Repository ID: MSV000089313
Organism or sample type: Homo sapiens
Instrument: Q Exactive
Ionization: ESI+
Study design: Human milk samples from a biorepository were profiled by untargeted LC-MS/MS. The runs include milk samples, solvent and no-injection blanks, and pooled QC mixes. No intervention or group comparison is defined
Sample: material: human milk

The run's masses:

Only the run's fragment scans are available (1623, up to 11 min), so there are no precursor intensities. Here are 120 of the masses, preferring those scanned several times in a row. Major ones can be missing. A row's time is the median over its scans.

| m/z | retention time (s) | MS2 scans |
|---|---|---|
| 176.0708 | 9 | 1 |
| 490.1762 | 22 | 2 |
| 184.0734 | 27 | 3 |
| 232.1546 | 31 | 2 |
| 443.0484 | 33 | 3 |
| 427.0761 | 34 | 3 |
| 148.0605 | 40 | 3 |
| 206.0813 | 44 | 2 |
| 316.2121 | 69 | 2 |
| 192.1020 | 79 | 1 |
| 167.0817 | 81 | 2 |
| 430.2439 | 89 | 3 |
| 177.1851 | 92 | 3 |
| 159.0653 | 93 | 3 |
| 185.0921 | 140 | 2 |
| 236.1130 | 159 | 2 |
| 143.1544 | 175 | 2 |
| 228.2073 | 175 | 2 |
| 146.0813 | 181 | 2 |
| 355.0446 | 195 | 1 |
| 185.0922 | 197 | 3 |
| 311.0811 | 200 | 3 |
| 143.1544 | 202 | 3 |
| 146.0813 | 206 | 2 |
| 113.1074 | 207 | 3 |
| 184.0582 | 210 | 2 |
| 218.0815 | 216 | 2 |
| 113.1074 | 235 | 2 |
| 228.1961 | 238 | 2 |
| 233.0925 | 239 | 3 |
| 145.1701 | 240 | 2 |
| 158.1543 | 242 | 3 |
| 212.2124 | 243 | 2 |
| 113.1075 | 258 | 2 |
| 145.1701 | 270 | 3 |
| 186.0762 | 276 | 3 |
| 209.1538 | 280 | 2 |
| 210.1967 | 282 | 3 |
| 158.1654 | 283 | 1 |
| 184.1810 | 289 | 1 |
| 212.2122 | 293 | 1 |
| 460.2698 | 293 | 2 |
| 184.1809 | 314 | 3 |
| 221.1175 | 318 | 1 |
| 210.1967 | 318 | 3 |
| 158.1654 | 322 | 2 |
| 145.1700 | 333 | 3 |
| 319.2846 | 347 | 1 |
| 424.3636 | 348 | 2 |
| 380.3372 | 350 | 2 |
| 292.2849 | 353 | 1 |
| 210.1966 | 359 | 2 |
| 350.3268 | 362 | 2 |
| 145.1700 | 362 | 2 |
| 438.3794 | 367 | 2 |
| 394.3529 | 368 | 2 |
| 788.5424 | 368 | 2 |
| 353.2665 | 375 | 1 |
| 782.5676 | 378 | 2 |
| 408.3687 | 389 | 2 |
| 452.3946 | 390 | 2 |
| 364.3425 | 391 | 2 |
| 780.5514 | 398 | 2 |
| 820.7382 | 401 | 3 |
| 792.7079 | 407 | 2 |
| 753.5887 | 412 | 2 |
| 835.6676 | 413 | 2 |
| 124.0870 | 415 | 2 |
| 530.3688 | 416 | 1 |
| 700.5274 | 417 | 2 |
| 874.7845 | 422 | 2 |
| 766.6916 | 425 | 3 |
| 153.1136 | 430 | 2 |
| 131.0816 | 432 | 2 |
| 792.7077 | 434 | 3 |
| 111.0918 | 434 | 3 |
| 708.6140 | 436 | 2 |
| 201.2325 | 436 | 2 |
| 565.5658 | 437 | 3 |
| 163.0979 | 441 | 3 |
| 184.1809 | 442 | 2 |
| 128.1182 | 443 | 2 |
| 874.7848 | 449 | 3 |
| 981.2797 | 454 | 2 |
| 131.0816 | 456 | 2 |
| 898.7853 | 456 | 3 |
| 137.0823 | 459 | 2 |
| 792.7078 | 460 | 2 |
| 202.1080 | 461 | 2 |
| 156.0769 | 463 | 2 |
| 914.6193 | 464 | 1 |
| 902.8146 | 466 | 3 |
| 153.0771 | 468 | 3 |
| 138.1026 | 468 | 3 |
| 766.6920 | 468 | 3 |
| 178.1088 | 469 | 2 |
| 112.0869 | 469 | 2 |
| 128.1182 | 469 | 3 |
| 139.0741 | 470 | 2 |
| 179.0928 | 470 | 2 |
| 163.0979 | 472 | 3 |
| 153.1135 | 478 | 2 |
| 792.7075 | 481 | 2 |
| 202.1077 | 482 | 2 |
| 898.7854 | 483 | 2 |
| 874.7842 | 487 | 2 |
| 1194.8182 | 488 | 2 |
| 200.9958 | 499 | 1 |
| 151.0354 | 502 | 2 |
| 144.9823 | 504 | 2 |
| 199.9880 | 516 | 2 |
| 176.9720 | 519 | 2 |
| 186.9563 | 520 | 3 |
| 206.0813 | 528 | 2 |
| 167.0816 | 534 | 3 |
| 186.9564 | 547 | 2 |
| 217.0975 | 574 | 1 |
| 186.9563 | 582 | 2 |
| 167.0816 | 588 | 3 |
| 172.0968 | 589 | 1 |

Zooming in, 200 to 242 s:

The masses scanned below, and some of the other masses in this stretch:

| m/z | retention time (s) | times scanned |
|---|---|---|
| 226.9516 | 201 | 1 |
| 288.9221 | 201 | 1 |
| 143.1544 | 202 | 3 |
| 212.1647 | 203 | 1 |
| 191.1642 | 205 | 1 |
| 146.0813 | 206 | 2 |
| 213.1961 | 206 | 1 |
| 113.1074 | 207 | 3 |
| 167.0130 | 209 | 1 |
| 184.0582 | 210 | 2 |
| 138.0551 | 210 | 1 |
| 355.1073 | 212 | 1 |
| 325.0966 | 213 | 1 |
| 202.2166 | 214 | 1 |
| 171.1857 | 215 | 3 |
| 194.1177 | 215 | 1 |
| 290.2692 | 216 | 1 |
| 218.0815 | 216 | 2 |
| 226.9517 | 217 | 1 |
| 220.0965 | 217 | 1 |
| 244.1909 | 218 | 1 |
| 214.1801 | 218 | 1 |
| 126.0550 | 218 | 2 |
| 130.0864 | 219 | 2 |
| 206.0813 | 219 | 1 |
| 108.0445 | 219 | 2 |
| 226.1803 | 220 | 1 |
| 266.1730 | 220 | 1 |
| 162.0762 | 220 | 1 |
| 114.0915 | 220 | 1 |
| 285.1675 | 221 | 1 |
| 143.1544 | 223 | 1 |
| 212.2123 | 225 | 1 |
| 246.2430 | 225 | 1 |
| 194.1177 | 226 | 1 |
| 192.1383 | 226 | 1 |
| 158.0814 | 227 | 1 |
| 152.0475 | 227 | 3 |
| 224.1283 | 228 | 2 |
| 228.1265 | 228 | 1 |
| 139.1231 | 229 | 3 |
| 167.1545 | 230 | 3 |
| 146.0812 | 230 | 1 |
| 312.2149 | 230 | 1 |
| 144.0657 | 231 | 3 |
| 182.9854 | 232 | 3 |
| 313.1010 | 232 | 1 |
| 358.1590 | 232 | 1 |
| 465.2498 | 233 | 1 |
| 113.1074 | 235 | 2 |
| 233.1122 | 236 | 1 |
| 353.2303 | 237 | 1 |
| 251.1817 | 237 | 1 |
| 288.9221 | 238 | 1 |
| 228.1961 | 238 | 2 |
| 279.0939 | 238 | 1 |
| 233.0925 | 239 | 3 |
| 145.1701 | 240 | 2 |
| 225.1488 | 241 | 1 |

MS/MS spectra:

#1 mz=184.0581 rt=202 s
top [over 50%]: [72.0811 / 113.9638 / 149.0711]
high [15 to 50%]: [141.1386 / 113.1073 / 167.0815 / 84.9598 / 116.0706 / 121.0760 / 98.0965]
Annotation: Best ion formula, uncertain: C6H11NNaO4+. Much of the strong signal is not assigned to this ion.

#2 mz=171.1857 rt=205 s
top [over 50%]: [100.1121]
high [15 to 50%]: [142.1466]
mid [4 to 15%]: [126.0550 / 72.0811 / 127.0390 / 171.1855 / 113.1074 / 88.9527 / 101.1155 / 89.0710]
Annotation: Likely formula C10H22N2 ([M+H]+, ion C10H23N2+).
Annotated peaks: 171.1855 C10H23N2+ (precursor); 113.1074 C6H13N2+; 100.1121 C6H14N+; 72.0811 C4H10N+

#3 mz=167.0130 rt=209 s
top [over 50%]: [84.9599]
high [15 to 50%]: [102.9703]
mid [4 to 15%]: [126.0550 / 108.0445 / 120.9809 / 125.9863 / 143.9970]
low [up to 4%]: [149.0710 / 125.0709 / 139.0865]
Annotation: Reads as calcium adduct ion (CaC5H7N2O2+).

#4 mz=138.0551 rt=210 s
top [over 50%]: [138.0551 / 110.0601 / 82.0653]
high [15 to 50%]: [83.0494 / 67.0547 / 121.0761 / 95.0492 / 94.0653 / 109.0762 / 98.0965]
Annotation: The ion is C7H8NO2+.
Annotated peaks: 138.0551 C7H8NO2+ (precursor); 110.0601 C6H8NO+; 95.0492 C6H7O+; 94.0653 C6H8N+; 83.0494 C5H7O+; 82.0653 C5H8N+; 67.0547 C5H7+

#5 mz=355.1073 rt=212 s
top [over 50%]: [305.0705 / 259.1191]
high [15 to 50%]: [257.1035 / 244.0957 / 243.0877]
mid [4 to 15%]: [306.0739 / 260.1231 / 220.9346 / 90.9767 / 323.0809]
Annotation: Likely formula C14H18N4O5S ([M+H]+, ion C14H19N4O5S+).
Annotated peaks: 323.0809 C13H15N4O4S+; 305.0705 C13H13N4O3S+; 259.1191 C13H15N4O2+; 257.1035 C13H13N4O2+; 244.0957 C12H12N4O2+•; 243.0877 C12H11N4O2+

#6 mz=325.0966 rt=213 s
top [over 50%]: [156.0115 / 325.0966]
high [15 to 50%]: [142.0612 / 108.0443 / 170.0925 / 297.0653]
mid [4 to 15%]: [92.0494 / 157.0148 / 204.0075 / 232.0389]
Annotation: Likely formula C13H16N4O4S ([M+H]+, ion C13H17N4O4S+). Likely class: Benzene and substituted derivatives.
Annotated peaks: 325.0966 C13H17N4O4S+ (precursor); 297.0653 C11H13N4O4S+; 232.0389 C7H10N3O4S+; 204.0075 C5H6N3O4S+; 170.0925 C7H12N3O2+; 156.0115 C6H6NO2S+; 142.0612 C5H8N3O2+; 108.0443 C6H6NO+; 92.0494 C6H6N+
Ranked candidates for C13H16N4O4S [M+H]+: CCOc1nc(NS(=O)(=O)c2ccc(N)cc2)cc(OC)n1 (in silico) 9%; CCOc1cc(NS(=O)(=O)c2ccc(N)cc2)nc(OC)n1 (in silico) 5%; CCOc1cc(OC)nc(NS(=O)(=O)c2ccc(N)cc2)n1 (in silico) 3%; not listed 83%

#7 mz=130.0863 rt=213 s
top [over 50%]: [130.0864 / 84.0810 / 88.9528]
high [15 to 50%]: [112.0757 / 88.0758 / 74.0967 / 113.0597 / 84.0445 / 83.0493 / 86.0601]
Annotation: The ion is C6H12NO2+. May be an in-source fragment.
Annotated peaks: 130.0864 C6H12NO2+ (precursor); 113.0597 C6H9O2+; 112.0757 C6H10NO+; 88.0758 C4H10NO+; 86.0601 C4H8NO+; 84.0810 C5H10N+; 84.0445 C4H6NO+; 83.0493 C5H7O+; 74.0967 C4H12N+

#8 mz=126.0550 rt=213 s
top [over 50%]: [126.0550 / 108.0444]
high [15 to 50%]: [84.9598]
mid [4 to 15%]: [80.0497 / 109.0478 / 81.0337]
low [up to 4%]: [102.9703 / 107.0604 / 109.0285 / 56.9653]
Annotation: Likely formula C6H7NO2 ([M+H]+, ion C6H8NO2+).
Annotated peaks: 126.0550 C6H8NO2+ (precursor); 109.0285 C6H5O2+; 108.0444 C6H6NO+; 81.0337 C5H5O+; 80.0497 C5H6N+
Ranked candidates for C6H7NO2 [M+H]+: 4-aminobenzene-1,3-diol, Nc1ccc(O)cc1O 11%; 4-Aminocatechol, Nc1ccc(O)c(O)c1 11%; 3-aminobenzene-1,2-diol, Nc1cccc(O)c1O 7%; 2-aminobenzene-1,3-diol, Nc1c(O)cccc1O 5%; aminohydroquinone, Nc1cc(O)ccc1O 4%; not listed 62%

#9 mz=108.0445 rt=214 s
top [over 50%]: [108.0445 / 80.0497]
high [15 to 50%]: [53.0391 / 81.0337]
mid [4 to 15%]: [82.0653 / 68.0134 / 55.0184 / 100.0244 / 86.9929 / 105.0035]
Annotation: The ion is C6H6NO+.
Annotated peaks: 108.0445 C6H6NO+ (precursor); 81.0337 C5H5O+; 80.0497 C5H6N+; 68.0134 C3H2NO+; 55.0184 C3H3O+; 53.0391 C4H5+
Ranked candidates: 3-amino-4-hydroxycyclohexa-2,5-dien-1-one, NC1=CC(=O)C=CC1O as [M+H-H2O]+ 9%; Pyridine-3-carbaldehyde, O=Cc1cccnc1 as [M+H]+ 5%; not listed 86%

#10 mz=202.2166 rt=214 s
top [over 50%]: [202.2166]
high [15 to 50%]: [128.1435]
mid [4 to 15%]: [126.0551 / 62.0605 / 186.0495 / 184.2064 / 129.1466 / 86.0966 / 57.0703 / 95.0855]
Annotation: The ion is C12H28NO+.

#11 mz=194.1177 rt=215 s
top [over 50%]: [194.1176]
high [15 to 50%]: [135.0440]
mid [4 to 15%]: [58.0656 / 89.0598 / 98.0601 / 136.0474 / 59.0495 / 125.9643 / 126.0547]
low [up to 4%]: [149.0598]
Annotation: The ion is C11H16NO2+.
Annotated peaks: 194.1176 C11H16NO2+ (precursor); 149.0598 C9H9O2+; 135.0440 C8H7O2+; 126.0547 C6H8NO2+; 98.0601 C5H8NO+; 59.0495 C3H7O+; 58.0656 C3H8N+
Ranked candidates: (3-carboxyphenyl)methyl-trimethylazanium, C[N+](C)(C)Cc1cccc(C(=O)O)c1 as [M]+ 21%; (4-carboxyphenyl)methyl-trimethylazanium, C[N+](C)(C)Cc1ccc(C(=O)O)cc1 as [M]+ 15%; 1,3-Benzodioxolylbutanamine, CCC(N)Cc1ccc2c(c1)OCO2 as [M+H]+ 8%; C[N+](C)(C)Cc1ccc2c(c1)OCO2 as [M]+ (in silico) 3%; not listed 53%

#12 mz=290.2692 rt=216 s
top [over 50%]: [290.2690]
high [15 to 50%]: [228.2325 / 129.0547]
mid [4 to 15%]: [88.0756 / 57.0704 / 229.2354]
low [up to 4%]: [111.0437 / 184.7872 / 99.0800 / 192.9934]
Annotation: Tentatively 2-[decyl-[2-(2-hydroxyethoxy)ethyl]amino]ethanol, CCCCCCCCCCN(CCO)CCOCCO or a related isomer (C16H35NO3, [M+H]+).
Annotated peaks: 290.2690 C16H36NO3+ (precursor); 228.2325 C14H30NO+; 99.0800 C6H11O+; 88.0756 C4H10NO+; 57.0704 C4H9+

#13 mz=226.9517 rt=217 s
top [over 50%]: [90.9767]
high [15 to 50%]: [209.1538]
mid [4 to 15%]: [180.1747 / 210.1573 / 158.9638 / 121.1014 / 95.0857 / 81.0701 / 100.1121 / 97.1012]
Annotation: Likely salt cluster ion.

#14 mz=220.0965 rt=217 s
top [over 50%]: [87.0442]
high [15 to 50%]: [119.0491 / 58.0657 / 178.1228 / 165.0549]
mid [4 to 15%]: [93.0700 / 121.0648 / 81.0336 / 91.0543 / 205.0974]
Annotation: Best ion formula, uncertain: C12H14NO3+. The call may need more than this one scan.
Annotated peaks: 165.0549 C9H9O3+; 121.0648 C8H9O+; 119.0491 C8H7O+; 93.0700 C7H9+; 91.0543 C7H7+; 87.0442 C4H7O2+; 81.0336 C5H5O+; 58.0657 C3H8N+

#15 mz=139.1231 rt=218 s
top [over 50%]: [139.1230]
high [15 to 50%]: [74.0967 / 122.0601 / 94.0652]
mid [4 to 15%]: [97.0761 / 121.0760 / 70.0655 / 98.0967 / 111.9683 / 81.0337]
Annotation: Best ion formula, uncertain: C8H15N2+.
Annotated peaks: 139.1230 C8H15N2+ (precursor); 98.0967 C6H12N+; 97.0761 C5H9N2+; 94.0652 C6H8N+; 74.0967 C4H12N+; 70.0655 C4H8N+

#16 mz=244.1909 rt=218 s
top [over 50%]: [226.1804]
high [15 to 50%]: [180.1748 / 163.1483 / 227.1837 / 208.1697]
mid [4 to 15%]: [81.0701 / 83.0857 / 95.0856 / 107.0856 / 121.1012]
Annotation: Likely formula C13H25NO3 ([M+H]+, ion C13H26NO3+). Likely class: Fatty Acyls.
Annotated peaks: 226.1804 C13H24NO2+; 208.1697 C13H22NO+; 180.1748 C12H22N+; 163.1483 C12H19+; 121.1012 C9H13+; 107.0856 C8H11+; 95.0856 C7H11+; 83.0857 C6H11+; 81.0701 C6H9+
Ranked candidates for C13H25NO3 [M+H]+: 13-amino-13-oxotridecanoic acid, NC(=O)CCCCCCCCCCCC(=O)O (in silico) 21%; not listed 79%

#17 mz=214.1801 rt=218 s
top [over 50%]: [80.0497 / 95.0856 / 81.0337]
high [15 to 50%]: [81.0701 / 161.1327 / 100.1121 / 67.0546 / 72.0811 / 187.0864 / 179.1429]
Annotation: The ion is C12H24NO2+.
Annotated peaks: 179.1429 C12H19O+; 161.1327 C12H17+; 95.0856 C7H11+; 81.0701 C6H9+; 81.0337 C5H5O+; 67.0546 C5H7+

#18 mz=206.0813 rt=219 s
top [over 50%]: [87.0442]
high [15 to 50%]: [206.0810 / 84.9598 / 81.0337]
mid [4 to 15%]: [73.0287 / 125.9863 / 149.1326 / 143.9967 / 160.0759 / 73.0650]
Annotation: Best ion formula, uncertain: C11H12NO3+.
Annotated peaks: 206.0810 C11H12NO3+ (precursor); 160.0759 C10H10NO+; 87.0442 C4H7O2+; 81.0337 C5H5O+; 73.0287 C3H5O2+

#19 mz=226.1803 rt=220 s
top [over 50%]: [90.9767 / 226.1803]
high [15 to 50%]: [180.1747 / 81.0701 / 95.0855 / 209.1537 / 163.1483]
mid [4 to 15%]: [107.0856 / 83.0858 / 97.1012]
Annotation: Appears at about the same time as scan 16, and the two masses fit one molecule, C13H25NO3, as [M+H]+ there and [M+H-H2O]+ here. The ion is then C13H24NO2+.
Annotated peaks: 226.1803 C13H24NO2+ (precursor); 209.1537 C13H21O2+; 180.1747 C12H22N+; 163.1483 C12H19+; 107.0856 C8H11+; 97.1012 C7H13+; 95.0855 C7H11+; 83.0858 C6H11+; 81.0701 C6H9+

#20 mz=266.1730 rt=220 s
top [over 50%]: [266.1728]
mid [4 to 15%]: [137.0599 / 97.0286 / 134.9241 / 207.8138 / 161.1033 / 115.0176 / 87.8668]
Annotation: Appears at about the same time as scan 16, and together they fit one molecule, C13H25NO3, as [M+H]+ there and [M+Na]+ here. So this ion is probably C13H25NNaO3+.

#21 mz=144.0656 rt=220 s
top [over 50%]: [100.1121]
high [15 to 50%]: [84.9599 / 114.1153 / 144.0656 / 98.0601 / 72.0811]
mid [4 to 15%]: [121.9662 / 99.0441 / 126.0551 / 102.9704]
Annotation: The ion is C6H10NO3+. Another ion of the same compound would help confirm this. Much of the strong signal is not assigned to this ion.

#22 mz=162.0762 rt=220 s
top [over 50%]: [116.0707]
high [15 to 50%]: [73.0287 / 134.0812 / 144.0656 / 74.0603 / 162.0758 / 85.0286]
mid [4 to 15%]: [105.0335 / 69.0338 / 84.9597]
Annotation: The ion is C6H12NO4+.
Annotated peaks: 162.0758 C6H12NO4+ (precursor); 144.0656 C6H10NO3+; 134.0812 C5H12NO3+; 116.0707 C5H10NO2+; 85.0286 C4H5O2+; 74.0603 C3H8NO+; 73.0287 C3H5O2+; 69.0338 C4H5O+

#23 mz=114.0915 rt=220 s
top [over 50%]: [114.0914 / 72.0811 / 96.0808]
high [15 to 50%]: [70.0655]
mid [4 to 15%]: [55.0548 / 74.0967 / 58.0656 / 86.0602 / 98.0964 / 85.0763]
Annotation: The ion is C6H12NO+.
Annotated peaks: 114.0914 C6H12NO+ (precursor); 96.0808 C6H10N+; 86.0602 C4H8NO+; 72.0811 C4H10N+; 70.0655 C4H8N+; 58.0656 C3H8N+; 55.0548 C4H7+

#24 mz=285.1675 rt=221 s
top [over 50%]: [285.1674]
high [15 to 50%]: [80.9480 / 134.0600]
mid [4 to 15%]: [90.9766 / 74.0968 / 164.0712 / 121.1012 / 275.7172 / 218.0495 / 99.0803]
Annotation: Low-mass fragments fit 121.1012 C9H13+, 99.0803 C6H11O+, 74.0968 C4H12N+.

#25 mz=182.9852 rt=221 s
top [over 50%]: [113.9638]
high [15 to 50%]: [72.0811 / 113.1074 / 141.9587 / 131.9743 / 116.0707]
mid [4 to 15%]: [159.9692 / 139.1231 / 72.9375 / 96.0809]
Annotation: Likely inorganic or metal-containing ion.

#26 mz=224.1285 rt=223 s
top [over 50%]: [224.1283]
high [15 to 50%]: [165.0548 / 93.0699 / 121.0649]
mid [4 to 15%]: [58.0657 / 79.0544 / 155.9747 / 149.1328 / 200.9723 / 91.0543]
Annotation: The ion is C12H18NO3+.
Annotated peaks: 224.1283 C12H18NO3+ (precursor); 165.0548 C9H9O3+; 149.1328 C11H17+; 121.0649 C8H9O+; 93.0699 C7H9+; 91.0543 C7H7+; 79.0544 C6H7+; 58.0657 C3H8N+

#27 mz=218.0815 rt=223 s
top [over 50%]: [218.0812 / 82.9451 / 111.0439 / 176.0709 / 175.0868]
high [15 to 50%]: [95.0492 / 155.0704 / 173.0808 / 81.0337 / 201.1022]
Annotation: Best ion formula, uncertain: C12H12NO3+.

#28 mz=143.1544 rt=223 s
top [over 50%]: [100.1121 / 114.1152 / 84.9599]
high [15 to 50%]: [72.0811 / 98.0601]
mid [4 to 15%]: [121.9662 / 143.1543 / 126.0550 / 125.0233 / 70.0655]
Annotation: Likely formula C8H18N2 ([M+H]+, ion C8H19N2+).
Annotated peaks: 143.1543 C8H19N2+ (precursor); 100.1121 C6H14N+; 72.0811 C4H10N+; 70.0655 C4H8N+

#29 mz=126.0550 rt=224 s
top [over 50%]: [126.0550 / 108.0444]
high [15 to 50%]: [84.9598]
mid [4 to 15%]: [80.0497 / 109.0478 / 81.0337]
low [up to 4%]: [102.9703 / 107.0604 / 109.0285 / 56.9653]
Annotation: Likely formula C6H7NO2 ([M+H]+, ion C6H8NO2+). Likely class: Phenols.
Annotated peaks: 126.0550 C6H8NO2+ (precursor); 109.0285 C6H5O2+; 108.0444 C6H6NO+; 81.0337 C5H5O+; 80.0497 C5H6N+
Ranked candidates for C6H7NO2 [M+H]+: 4-aminobenzene-1,3-diol, Nc1ccc(O)cc1O 11%; 4-Aminocatechol, Nc1ccc(O)c(O)c1 11%; 3-aminobenzene-1,2-diol, Nc1cccc(O)c1O 7%; 2-aminobenzene-1,3-diol, Nc1c(O)cccc1O 5%; aminohydroquinone, Nc1cc(O)ccc1O 4%; not listed 62%

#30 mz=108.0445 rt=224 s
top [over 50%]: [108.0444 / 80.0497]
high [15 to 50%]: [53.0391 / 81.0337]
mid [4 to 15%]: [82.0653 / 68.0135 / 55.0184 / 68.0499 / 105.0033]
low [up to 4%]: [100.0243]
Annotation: The ion is C6H6NO+.
Annotated peaks: 108.0444 C6H6NO+ (precursor); 81.0337 C5H5O+; 80.0497 C5H6N+; 68.0135 C3H2NO+; 55.0184 C3H3O+; 53.0391 C4H5+

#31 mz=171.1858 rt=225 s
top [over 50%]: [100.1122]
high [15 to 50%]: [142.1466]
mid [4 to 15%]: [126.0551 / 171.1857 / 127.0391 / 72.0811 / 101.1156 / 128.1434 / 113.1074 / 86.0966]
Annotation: Likely formula C10H22N2 ([M+H]+, ion C10H23N2+).
Annotated peaks: 171.1857 C10H23N2+ (precursor); 128.1434 C8H18N+; 113.1074 C6H13N2+; 100.1122 C6H14N+; 86.0966 C5H12N+; 72.0811 C4H10N+

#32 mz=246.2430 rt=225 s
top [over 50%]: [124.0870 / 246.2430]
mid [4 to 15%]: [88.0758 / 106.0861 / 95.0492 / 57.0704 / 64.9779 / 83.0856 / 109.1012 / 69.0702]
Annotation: Best ion formula, uncertain: C14H32NO2+.

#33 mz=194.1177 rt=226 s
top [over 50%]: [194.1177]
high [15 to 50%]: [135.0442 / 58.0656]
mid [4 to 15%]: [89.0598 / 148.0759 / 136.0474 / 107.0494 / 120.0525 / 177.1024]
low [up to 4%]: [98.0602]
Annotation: The ion is C11H16NO2+.
Annotated peaks: 194.1177 C11H16NO2+ (precursor); 148.0759 C9H10NO+; 135.0442 C8H7O2+; 107.0494 C7H7O+; 98.0602 C5H8NO+; 58.0656 C3H8N+
Ranked candidates: (3-carboxyphenyl)methyl-trimethylazanium, C[N+](C)(C)Cc1cccc(C(=O)O)c1 as [M]+ 22%; (4-carboxyphenyl)methyl-trimethylazanium, C[N+](C)(C)Cc1ccc(C(=O)O)cc1 as [M]+ 17%; 1,3-Benzodioxolylbutanamine, CCC(N)Cc1ccc2c(c1)OCO2 as [M+H]+ 11%; C[N+](C)(C)CC(=O)c1ccc(O)cc1 as [M]+ (in silico) 3%; not listed 47%

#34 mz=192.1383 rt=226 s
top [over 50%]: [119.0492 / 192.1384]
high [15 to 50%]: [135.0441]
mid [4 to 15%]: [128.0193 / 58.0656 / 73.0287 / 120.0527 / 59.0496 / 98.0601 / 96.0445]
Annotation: The ion is C12H18NO+.
Annotated peaks: 192.1384 C12H18NO+ (precursor); 119.0492 C8H7O+; 98.0601 C5H8NO+; 96.0445 C5H6NO+; 59.0496 C3H7O+; 58.0656 C3H8N+

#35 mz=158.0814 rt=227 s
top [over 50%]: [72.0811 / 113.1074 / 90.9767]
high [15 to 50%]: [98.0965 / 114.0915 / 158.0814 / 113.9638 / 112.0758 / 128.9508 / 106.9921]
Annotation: Likely formula C7H11NO3 ([M+H]+, ion C7H12NO3+).

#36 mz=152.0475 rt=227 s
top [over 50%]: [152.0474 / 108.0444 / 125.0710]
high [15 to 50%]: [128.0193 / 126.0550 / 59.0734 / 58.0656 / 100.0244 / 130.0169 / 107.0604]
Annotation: Low-mass fragments fit 108.0444 C6H6NO+, 58.0656 C3H8N+.

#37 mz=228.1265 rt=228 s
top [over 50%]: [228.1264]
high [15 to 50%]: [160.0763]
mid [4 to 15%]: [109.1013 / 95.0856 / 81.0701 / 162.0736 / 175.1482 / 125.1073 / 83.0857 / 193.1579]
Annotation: Low-mass fragments fit 125.1073 C7H13N2+, 109.1013 C8H13+, 95.0856 C7H11+, 83.0857 C6H11+, 81.0701 C6H9+. Candidate ion formulas, none certain: C11H19ClN3+, score 0.12.

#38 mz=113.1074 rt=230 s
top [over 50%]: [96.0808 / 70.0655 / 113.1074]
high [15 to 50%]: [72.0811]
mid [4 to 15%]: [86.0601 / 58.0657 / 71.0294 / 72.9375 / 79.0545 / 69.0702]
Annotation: The ion is C6H13N2+.
Annotated peaks: 113.1074 C6H13N2+ (precursor); 96.0808 C6H10N+; 72.0811 C4H10N+; 70.0655 C4H8N+; 69.0702 C5H9+; 58.0657 C3H8N+

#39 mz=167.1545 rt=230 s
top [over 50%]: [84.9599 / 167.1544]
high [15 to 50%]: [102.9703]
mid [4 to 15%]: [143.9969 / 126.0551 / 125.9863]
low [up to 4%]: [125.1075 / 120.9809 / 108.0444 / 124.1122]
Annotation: Best ion formula, uncertain: C10H19N2+. Another ion of the same compound would help confirm this. Much of the strong signal is not assigned to this ion.

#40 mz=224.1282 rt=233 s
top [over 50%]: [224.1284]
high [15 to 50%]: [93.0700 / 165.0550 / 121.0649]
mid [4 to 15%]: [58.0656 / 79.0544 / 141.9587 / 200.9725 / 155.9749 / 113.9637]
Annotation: The ion is C12H18NO3+.
Annotated peaks: 224.1284 C12H18NO3+ (precursor); 165.0550 C9H9O3+; 121.0649 C8H9O+; 93.0700 C7H9+; 79.0544 C6H7+; 58.0656 C3H8N+

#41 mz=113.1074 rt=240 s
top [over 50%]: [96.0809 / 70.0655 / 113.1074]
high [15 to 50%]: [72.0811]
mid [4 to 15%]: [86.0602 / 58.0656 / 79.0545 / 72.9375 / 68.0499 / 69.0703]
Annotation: The ion is C6H13N2+.
Annotated peaks: 113.1074 C6H13N2+ (precursor); 96.0809 C6H10N+; 72.0811 C4H10N+; 70.0655 C4H8N+; 69.0703 C5H9+; 68.0499 C4H6N+; 58.0656 C3H8N+

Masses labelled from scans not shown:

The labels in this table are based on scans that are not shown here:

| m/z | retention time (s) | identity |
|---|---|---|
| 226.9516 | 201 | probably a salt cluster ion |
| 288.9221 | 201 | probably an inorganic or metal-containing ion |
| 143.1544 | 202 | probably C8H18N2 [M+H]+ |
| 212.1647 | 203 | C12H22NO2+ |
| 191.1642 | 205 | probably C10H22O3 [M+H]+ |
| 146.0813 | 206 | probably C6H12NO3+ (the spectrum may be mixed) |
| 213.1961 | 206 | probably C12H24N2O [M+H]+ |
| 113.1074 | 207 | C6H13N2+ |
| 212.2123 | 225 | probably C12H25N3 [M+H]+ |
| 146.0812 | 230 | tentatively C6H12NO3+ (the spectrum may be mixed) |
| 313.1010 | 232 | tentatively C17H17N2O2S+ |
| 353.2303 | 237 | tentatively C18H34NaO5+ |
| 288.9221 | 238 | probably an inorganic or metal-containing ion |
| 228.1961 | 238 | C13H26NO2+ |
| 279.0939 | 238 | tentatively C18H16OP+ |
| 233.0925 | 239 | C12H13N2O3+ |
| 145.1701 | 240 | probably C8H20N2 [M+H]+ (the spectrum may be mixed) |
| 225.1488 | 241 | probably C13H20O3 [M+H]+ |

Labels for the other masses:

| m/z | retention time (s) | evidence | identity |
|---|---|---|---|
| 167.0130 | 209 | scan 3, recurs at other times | probably a calcium adduct ion (perhaps background, or a peak's tail) |
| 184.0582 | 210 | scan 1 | tentatively C6H11NNaO4+ (the spectrum may be mixed) |
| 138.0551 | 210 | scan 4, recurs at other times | C7H8NO2+ (perhaps background, or a peak's tail) |
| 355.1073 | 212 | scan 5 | probably C14H18N4O5S [M+H]+ |
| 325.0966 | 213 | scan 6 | probably C13H16N4O4S [M+H]+ |
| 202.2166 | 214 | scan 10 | probably C12H28NO+ |
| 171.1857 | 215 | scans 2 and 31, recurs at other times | probably C10H22N2 [M+H]+ (perhaps background, or a peak's tail) |
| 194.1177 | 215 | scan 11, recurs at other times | C11H16NO2+ (perhaps background, or a peak's tail) |
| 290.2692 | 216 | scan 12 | tentatively 2-[decyl-[2-(2-hydroxyethoxy)ethyl]amino]ethanol or an isomer, C16H35NO3 [M+H]+, usually a lab contaminant |
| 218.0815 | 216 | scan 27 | tentatively C12H12NO3+ |
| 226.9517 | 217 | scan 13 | probably a salt cluster ion |
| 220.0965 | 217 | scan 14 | tentatively C12H14NO3+ |
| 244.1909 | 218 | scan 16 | probably C13H25NO3 [M+H]+ |
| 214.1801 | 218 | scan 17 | C12H24NO2+ |
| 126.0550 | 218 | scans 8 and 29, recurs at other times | probably C6H7NO2 [M+H]+ (perhaps background, or a peak's tail) |
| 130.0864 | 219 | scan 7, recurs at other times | C6H12NO2+ (perhaps background, or a peak's tail) |
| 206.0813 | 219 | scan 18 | tentatively C11H12NO3+ |
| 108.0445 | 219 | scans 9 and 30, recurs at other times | C6H6NO+ (perhaps background, or a peak's tail) |
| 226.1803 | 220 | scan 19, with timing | probably [M+H-H2O]+ of the molecule that gives 244.1909 (C13H25NO3) |
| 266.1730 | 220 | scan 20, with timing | probably [M+Na]+ of the molecule that gives 244.1909 (C13H25NO3) |
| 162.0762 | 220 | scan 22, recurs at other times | C6H12NO4+ (perhaps background, or a peak's tail) |
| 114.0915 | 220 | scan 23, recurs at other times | C6H12NO+ (perhaps background, or a peak's tail) |
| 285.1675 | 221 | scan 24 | unknown |
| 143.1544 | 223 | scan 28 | probably C8H18N2 [M+H]+ |
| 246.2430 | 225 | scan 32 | tentatively C14H32NO2+ |
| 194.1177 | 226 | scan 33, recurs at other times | C11H16NO2+ (perhaps background, or a peak's tail) |
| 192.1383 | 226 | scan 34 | C12H18NO+ |
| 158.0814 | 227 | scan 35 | probably C7H11NO3 [M+H]+ |
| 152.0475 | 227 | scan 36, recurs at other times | unknown (perhaps background, or a peak's tail) |
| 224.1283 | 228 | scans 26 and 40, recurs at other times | C12H18NO3+ (perhaps background, or a peak's tail) |
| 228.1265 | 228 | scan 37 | unknown |
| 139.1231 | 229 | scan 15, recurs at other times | tentatively C8H15N2+ (perhaps background, or a peak's tail) |
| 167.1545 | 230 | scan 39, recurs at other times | tentatively C10H19N2+ (the spectrum may be mixed) (perhaps background, or a peak's tail) |
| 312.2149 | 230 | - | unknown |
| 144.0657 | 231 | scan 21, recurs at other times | probably C6H10NO3+ (the spectrum may be mixed) (perhaps background, or a peak's tail) |
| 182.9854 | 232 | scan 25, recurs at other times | probably an inorganic or metal-containing ion (perhaps background, or a peak's tail) |
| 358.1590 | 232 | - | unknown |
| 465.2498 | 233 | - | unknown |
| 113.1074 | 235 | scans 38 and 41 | C6H13N2+ |
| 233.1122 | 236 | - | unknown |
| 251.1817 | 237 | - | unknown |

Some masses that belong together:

- At 218 s, 3 masses probably come from one molecule, C13H25NO3: 244.1909 [M+H]+, 266.1730 [M+Na]+ and 226.1803 [M+H-H2O]+.